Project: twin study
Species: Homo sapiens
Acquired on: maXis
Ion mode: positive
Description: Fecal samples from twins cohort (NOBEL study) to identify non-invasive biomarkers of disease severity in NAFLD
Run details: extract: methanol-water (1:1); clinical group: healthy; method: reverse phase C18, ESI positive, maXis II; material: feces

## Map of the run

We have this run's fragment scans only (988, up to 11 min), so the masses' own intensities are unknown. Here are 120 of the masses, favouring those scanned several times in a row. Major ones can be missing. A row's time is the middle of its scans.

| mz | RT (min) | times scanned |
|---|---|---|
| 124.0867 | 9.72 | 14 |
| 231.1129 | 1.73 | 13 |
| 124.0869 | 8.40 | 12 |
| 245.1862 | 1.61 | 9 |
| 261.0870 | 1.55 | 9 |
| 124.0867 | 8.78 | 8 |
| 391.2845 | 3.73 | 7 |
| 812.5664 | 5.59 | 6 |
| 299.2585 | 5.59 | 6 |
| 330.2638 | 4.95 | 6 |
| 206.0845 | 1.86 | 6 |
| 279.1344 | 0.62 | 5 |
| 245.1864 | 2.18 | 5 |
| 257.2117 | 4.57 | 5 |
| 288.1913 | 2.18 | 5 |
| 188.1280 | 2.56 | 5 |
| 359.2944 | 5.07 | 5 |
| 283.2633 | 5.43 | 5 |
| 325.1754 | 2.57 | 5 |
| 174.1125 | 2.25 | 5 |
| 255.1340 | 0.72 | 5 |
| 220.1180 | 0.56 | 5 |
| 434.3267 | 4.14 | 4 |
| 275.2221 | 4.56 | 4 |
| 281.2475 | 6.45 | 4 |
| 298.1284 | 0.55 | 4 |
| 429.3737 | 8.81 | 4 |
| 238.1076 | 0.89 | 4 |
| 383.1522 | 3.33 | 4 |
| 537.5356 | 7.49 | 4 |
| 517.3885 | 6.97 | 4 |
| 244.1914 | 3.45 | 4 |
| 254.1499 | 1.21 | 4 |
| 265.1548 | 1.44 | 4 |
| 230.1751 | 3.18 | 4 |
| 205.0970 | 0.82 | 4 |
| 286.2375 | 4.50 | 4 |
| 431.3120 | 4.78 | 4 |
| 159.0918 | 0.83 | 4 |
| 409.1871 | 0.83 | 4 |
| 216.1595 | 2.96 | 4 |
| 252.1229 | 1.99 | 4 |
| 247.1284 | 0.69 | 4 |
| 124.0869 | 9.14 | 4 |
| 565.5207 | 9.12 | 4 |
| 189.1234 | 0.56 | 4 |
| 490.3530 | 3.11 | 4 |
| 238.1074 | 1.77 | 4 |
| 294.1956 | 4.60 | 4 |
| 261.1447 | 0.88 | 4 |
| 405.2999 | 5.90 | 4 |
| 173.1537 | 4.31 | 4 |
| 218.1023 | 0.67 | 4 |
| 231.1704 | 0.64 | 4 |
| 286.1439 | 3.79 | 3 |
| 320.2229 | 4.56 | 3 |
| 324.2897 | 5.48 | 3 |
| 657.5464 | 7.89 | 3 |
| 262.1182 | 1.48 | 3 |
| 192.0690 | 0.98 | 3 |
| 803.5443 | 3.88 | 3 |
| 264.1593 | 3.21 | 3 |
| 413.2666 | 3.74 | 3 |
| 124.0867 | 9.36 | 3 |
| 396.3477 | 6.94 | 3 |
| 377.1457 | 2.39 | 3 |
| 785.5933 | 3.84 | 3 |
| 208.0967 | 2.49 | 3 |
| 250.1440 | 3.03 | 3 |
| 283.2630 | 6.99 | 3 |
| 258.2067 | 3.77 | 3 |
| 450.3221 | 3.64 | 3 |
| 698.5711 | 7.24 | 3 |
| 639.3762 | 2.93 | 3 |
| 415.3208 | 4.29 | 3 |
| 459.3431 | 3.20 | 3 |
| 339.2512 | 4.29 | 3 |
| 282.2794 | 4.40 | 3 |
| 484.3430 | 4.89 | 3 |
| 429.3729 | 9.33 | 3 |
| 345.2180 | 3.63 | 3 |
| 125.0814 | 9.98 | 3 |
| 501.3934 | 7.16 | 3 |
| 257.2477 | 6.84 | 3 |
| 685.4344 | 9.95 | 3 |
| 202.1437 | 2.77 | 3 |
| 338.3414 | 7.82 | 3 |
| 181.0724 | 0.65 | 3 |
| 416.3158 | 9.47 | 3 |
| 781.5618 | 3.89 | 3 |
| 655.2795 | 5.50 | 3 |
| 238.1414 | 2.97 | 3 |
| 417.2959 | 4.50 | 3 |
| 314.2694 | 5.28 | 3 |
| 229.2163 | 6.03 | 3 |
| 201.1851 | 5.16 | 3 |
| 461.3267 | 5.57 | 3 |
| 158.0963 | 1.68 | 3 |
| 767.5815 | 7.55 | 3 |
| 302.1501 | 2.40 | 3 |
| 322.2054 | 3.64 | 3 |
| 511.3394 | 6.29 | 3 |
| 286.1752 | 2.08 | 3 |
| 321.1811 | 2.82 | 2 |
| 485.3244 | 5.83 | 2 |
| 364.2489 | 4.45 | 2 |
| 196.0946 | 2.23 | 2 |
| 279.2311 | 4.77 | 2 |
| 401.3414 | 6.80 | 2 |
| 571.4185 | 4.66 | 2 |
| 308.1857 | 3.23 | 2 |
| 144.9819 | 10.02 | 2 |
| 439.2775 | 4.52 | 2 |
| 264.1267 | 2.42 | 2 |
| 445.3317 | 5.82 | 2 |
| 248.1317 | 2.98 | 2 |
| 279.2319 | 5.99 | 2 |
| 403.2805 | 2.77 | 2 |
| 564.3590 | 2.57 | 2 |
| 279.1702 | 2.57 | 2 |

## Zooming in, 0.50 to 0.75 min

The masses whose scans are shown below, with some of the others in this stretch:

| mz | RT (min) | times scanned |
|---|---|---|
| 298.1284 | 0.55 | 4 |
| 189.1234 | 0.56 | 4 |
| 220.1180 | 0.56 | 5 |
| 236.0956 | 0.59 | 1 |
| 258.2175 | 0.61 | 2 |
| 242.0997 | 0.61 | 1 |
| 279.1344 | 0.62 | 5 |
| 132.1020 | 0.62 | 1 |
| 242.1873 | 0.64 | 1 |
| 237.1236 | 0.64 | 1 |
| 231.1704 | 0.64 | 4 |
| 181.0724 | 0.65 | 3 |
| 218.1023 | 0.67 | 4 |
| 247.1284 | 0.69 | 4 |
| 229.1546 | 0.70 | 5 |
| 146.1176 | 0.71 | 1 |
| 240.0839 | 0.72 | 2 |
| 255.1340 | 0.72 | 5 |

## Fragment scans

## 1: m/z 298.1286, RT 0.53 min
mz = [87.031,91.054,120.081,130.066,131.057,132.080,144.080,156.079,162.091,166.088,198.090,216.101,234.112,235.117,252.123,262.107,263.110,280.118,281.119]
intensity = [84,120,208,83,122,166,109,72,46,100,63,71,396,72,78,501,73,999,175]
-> Fragment formulas: 280.118 C14H18NO5+, 262.107 C14H16NO4+, 234.112 C13H16NO3+, 132.080 C9H10N+, 120.081 C8H10N+, 91.054 C7H7+. Level 3: related to the [M+H]+ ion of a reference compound, O=CC(NC(Cc1ccccc1)C(=O)O)C(O)C(O)C(O)CO, with -CH2O (-30.0106 Da). (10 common, 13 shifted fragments) Formula C14H19NO6, [M+H]+. The scaffold is a hypothesis.

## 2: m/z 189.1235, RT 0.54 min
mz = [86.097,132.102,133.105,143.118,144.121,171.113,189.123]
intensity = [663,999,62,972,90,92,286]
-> Assigned product ions: 143.118 C7H15N2O+, 132.102 C6H14NO2+, 86.097 C5H12N+. Likely formula C8H16N2O3 ([M+H]+, ion C8H17N2O3+). Class: Carboxylic acids and derivatives.
Chance of each structure for C8H16N2O3 [M+H]+:
  0.15 Gly-Ile, CCC(C)C(NC(=O)CN)C(=O)O
  0.12 Gly-Leu, CC(C)CC(NC(=O)CN)C(=O)O
  0.73 other

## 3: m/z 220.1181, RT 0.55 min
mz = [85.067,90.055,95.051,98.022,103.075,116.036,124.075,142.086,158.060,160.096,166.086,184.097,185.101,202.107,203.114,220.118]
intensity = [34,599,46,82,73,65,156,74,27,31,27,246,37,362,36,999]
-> Assigned product ions: 202.107 C9H16NO4+, 184.097 C9H14NO3+, 124.075 C7H10NO+, 90.055 C3H8NO2+. [M+H]+ of C9H17NO5. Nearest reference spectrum pantothenic acid, C(CC(=O)O)NC(=O)C(O)C(C)(C)CO; the fit is partial, so an isomer is as likely. Class: Organic oxygen compounds / Organooxygen compounds.

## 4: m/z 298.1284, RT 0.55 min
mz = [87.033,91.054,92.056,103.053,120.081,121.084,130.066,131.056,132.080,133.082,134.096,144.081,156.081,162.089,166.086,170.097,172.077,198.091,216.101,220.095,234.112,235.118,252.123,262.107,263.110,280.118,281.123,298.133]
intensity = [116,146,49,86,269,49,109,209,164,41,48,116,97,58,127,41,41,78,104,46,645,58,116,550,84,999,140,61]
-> Assigned product ions: 280.118 C14H18NO5+, 234.112 C13H16NO3+. Likely formula C14H19NO6 ([M+H]+, ion C14H20NO6+). Class: Carboxylic acids and derivatives.
Chance of each structure for C14H19NO6 [M+H]+:
  0.24 O=C(O)C(Cc1ccccc1)NCC1(O)OCC(O)C1O
  0.19 O=C(O)C(Cc1ccccc1)NCC(=O)C(O)C(O)CO
  0.57 other

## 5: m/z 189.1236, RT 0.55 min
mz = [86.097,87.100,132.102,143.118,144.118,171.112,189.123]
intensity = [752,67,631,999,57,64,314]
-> Assigned product ions: 143.118 C7H15N2O+, 86.097 C5H12N+. Likely formula C8H16N2O3 ([M+H]+, ion C8H17N2O3+). Class: Carboxylic acids and derivatives.
Chance of each structure for C8H16N2O3 [M+H]+:
  0.15 Gly-Ile, CCC(C)C(NC(=O)CN)C(=O)O
  0.12 Gly-Leu, CC(C)CC(NC(=O)CN)C(=O)O
  0.73 other

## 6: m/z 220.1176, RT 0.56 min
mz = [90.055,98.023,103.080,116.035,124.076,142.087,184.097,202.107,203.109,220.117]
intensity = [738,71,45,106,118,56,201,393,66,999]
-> The precursor loses H2O (water) to 202.107, H4O2 (two waters) to 184.097. Neutral formula C9H17NO5 ([M+H]+); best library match pantothenic acid, SMILES CC(C)(CO)C(O)C(=O)NCCC(=O)O. (Organooxygen compounds)

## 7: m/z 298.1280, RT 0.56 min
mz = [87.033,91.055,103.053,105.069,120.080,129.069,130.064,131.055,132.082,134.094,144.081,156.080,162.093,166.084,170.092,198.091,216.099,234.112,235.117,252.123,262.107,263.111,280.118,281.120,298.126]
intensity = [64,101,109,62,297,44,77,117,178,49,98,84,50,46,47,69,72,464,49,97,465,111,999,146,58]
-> Peaks explained: 280.118 C14H18NO5+, 262.107 C14H16NO4+, 234.112 C13H16NO3+. Likely formula C14H19NO6 ([M+H]+, ion C14H20NO6+). Class: Carboxylic acids and derivatives.
Chance of each structure for C14H19NO6 [M+H]+:
  0.24 O=C(O)C(Cc1ccccc1)NCC1(O)OCC(O)C1O
  0.19 O=C(O)C(Cc1ccccc1)NCC(=O)C(O)C(O)CO
  0.57 other

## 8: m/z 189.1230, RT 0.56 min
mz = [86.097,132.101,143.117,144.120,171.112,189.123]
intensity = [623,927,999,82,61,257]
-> Peaks explained: 171.112 C8H15N2O2+, 143.117 C7H15N2O+, 132.101 C6H14NO2+, 86.097 C5H12N+. Likely formula C8H16N2O3 ([M+H]+, ion C8H17N2O3+). Class: Carboxylic acids and derivatives.
Chance of each structure for C8H16N2O3 [M+H]+:
  0.15 Gly-Ile, CCC(C)C(NC(=O)CN)C(=O)O
  0.12 Gly-Leu, CC(C)CC(NC(=O)CN)C(=O)O
  0.73 other

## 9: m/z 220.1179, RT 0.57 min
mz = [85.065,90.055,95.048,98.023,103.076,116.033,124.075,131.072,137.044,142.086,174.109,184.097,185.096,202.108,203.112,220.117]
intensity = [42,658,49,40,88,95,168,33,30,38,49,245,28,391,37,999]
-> Assigned ions: 202.108 C9H16NO4+, 90.055 C3H8NO2+. Level 2: pantothenic acid | C9H17NO5 | [M+H]+ | CC(C)(CO)C(O)C(=O)NCCC(=O)O. (Organic oxygen compounds > Organooxygen compounds)

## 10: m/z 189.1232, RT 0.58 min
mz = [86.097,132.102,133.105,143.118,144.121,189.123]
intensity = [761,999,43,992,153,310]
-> Fragments: 143.118 C7H15N2O+, 132.102 C6H14NO2+. Likely formula C8H16N2O3 ([M+H]+, ion C8H17N2O3+). Class: Carboxylic acids and derivatives.
Chance of each structure for C8H16N2O3 [M+H]+:
  0.15 Gly-Ile, CCC(C)C(NC(=O)CN)C(=O)O
  0.12 Gly-Leu, CC(C)CC(NC(=O)CN)C(=O)O
  0.73 other

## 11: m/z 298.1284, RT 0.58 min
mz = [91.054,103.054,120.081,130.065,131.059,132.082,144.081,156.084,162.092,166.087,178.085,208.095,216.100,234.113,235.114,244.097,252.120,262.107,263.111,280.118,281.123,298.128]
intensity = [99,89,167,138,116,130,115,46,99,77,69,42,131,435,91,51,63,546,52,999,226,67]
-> Peaks explained: 280.118 C14H18NO5+, 262.107 C14H16NO4+. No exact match. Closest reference: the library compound, O=CC(NC(Cc1ccccc1)C(=O)O)C(O)C(O)C(O)CO ([M+H]+ 328.1391), shifted by -30.0106 (-CH2O). 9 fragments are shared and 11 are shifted. That gives C14H19NO6 ([M+H]+). The formula is firmer than the structure.

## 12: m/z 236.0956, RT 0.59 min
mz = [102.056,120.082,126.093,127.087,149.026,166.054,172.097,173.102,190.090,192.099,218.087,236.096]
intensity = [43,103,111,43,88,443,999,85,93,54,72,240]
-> Likely formula C9H17NO4S ([M+H]+, ion C9H18NO4S+). Class: Carboxylic acids and derivatives.
Chance of each structure for C9H17NO4S [M+H]+:
  0.11 CCCC(=O)NC(CCS(C)=O)C(=O)O (in silico)
  0.10 CC(C)C(=O)NC(CCS(C)=O)C(=O)O (in silico)
  0.79 other

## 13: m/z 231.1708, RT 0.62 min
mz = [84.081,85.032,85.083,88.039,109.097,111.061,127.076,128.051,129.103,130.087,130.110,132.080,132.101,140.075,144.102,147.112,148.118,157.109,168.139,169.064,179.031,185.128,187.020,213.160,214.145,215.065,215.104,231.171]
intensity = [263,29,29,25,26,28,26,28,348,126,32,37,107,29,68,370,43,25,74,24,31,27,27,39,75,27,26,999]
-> Peaks explained: 147.112 C6H15N2O2+, 129.103 C6H13N2O+. Likely formula C11H22N2O3 ([M+H]+, ion C11H23N2O3+). Class: Carboxylic acids and derivatives.
Chance of each structure for C11H22N2O3 [M+H]+:
  0.12 2-amino-6-(pentanoylamino)hexanoic acid, CCCCC(=O)NCCCCC(N)C(=O)O (in silico)
  0.04 6-amino-2-(2-methylbutanoylamino)hexanoic acid, CCC(C)C(=O)NC(CCCCN)C(=O)O
  0.04 Lys-C5:0, CCCCC(=O)NC(CCCCN)C(=O)O (in silico)
  0.80 other

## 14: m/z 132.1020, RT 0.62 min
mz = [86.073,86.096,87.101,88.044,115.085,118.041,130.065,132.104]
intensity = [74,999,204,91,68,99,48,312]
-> Likely formula C6H13NO2 ([M+H]+, ion C6H14NO2+). Class: Carboxylic acids and derivatives.
Chance of each structure for C6H13NO2 [M+H]+:
  0.07 Leucine, CC(C)CC(N)C(=O)O
  0.05 Isoleucine, CCC(C)C(N)C(=O)O
  0.88 other

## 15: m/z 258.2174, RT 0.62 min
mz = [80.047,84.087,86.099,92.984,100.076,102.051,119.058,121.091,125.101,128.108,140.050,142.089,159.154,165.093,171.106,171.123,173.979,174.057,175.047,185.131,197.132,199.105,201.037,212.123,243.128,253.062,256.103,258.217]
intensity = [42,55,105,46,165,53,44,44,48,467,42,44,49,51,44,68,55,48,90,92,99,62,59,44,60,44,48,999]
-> Ion formula probably C13H28N3O2+. This spectrum alone may not be enough to confirm it.

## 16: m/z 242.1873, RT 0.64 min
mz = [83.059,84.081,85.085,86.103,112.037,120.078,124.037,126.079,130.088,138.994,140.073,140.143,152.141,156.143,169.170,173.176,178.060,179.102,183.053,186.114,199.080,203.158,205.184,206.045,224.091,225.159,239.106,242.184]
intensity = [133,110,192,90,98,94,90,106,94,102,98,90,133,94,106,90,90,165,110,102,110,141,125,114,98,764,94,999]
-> Low-mass fragments fit 169.170 C10H21N2+, 140.143 C9H18N+, 84.081 C5H10N+.

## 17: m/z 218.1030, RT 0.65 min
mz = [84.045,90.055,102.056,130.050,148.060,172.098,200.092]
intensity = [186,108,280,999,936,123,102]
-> Fragment formulas: 172.098 C8H14NO3+, 148.060 C5H10NO4+, 130.050 C5H8NO3+, 102.056 C4H8NO2+, 90.055 C3H8NO2+, 84.045 C4H6NO+. Likely formula C9H15NO5 ([M+H]+, ion C9H16NO5+). Class: Carboxylic acids and derivatives.
Chance of each structure for C9H15NO5 [M+H]+:
  0.42 2-(butanoylamino)pentanedioic acid, CCCC(=O)NC(CCC(=O)O)C(=O)O
  0.58 other

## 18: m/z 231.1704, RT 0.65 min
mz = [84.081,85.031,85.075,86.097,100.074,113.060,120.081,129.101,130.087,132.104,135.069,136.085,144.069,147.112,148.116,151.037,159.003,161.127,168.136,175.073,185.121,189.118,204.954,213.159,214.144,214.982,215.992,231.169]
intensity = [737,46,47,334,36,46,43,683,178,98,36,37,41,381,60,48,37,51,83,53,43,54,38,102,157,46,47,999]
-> Fragments: 147.112 C6H15N2O2+, 86.097 C5H12N+, 84.081 C5H10N+. Likely formula C11H22N2O3 ([M+H]+, ion C11H23N2O3+). Class: Carboxylic acids and derivatives.
Chance of each structure for C11H22N2O3 [M+H]+:
  0.12 6-amino-2-(3-methylbutanoylamino)hexanoic acid, CC(C)CC(=O)NC(CCCCN)C(=O)O
  0.12 Lys-C5:0, CCCCC(=O)NC(CCCCN)C(=O)O (in silico)
  0.03 2-amino-6-(pentanoylamino)hexanoic acid, CCCCC(=O)NCCCCC(N)C(=O)O (in silico)
  0.73 other

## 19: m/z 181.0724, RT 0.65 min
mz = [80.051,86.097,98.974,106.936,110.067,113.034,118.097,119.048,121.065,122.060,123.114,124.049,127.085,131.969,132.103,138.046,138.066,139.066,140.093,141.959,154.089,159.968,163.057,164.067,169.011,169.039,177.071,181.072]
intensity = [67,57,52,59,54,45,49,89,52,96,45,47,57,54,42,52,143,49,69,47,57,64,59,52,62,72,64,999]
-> Assigned ions: 138.066 C6H8N3O+, 113.034 C4H5N2O2+. Ion formula probably C7H9N4O2+.

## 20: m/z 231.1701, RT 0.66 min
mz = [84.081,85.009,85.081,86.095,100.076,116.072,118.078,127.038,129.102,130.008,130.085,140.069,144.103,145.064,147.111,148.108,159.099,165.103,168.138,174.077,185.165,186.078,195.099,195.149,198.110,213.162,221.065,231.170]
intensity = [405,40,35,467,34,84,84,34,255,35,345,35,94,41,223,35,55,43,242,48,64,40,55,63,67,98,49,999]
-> Peaks explained: 130.085 C6H12NO2+, 86.095 C5H12N+, 84.081 C5H10N+. Likely formula C11H22N2O3 ([M+H]+, ion C11H23N2O3+). Class: Carboxylic acids and derivatives.
Chance of each structure for C11H22N2O3 [M+H]+:
  0.09 2-amino-6-(pentanoylamino)hexanoic acid, CCCCC(=O)NCCCCC(N)C(=O)O (in silico)
  0.07 6-amino-2-(2-methylbutanoylamino)hexanoic acid, CCC(C)C(=O)NC(CCCCN)C(=O)O
  0.03 2-amino-6-(2-methylbutanoylamino)hexanoic acid, CCC(C)C(=O)NCCCCC(N)C(=O)O (in silico)
  0.03 Lys-C5:0, CCCCC(=O)NC(CCCCN)C(=O)O (in silico)
  0.78 other

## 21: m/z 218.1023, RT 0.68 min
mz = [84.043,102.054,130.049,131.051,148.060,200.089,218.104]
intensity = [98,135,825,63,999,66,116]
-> Assigned product ions: 148.060 C5H10NO4+, 130.049 C5H8NO3+, 102.054 C4H8NO2+, 84.043 C4H6NO+. Likely formula C9H15NO5 ([M+H]+, ion C9H16NO5+). Class: Carboxylic acids and derivatives.
Chance of each structure for C9H15NO5 [M+H]+:
  0.15 2-(butanoylamino)pentanedioic acid, CCCC(=O)NC(CCC(=O)O)C(=O)O
  0.05 2-(2-methylpropanoylamino)pentanedioic acid, CC(C)C(=O)NC(CCC(=O)O)C(=O)O (in silico)
  0.80 other

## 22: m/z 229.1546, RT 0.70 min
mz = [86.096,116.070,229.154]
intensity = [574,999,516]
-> Fragments: 116.070 C5H10NO2+, 86.096 C5H12N+. Likely formula C11H20N2O3 ([M+H]+, ion C11H21N2O3+). Class: Carboxylic acids and derivatives.
Chance of each structure for C11H20N2O3 [M+H]+:
  0.18 H-Ile-Pro-OH, CCC(C)C(N)C(=O)N1CCCC1C(=O)O
  0.14 Leucylproline, CC(C)CC(N)C(=O)N1CCCC1C(=O)O
  0.68 other

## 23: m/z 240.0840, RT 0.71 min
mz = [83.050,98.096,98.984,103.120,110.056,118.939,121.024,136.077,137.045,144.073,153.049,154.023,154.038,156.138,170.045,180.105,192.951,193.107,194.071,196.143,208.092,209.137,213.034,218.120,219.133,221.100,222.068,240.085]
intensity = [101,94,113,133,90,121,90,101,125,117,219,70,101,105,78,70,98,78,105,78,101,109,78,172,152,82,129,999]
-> Appears at about the same time as scan 17, and the two masses fit one molecule, C9H15NO5, as [M+H]+ there and [M+Na]+ here. So this ion is probably C9H15NNaO5+.

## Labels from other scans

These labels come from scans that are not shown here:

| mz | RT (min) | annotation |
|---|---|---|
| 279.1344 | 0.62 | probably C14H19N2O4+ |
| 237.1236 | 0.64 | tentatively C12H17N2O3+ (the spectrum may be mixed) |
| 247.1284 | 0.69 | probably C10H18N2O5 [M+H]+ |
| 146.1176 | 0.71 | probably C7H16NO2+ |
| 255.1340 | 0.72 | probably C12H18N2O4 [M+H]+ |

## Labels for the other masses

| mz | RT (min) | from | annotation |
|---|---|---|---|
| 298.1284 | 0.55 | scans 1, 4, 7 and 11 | probably C14H19NO6 [M+H]+ |
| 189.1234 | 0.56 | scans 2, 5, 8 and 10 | probably C8H16N2O3 [M+H]+ |
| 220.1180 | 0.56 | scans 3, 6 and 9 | putatively pantothenic acid, C9H17NO5 [M+H]+ |
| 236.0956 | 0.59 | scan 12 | probably C9H17NO4S [M+H]+ |
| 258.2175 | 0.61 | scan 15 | tentatively C13H28N3O2+ |
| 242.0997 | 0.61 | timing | probably [M+Na]+ of the molecule that gives 220.1180 (putatively pantothenic acid) |
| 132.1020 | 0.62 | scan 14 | probably C6H13NO2 [M+H]+ |
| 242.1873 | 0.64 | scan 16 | unknown |
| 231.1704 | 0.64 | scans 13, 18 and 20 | probably C11H22N2O3 [M+H]+ |
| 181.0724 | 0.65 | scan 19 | tentatively C7H9N4O2+ |
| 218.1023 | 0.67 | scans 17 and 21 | probably C9H15NO5 [M+H]+ |
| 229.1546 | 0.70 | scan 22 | probably C11H20N2O3 [M+H]+ |
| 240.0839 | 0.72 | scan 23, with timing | probably [M+Na]+ of the molecule that gives 218.1023 (C9H15NO5) |

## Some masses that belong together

- At 0.56 min, 2 masses probably come from one molecule, putatively pantothenic acid (C9H17NO5): 220.1180 [M+H]+ and 242.0997 [M+Na]+.
- At 0.67 min, 2 masses probably come from one molecule, C9H15NO5: 218.1023 [M+H]+ and 240.0839 [M+Na]+.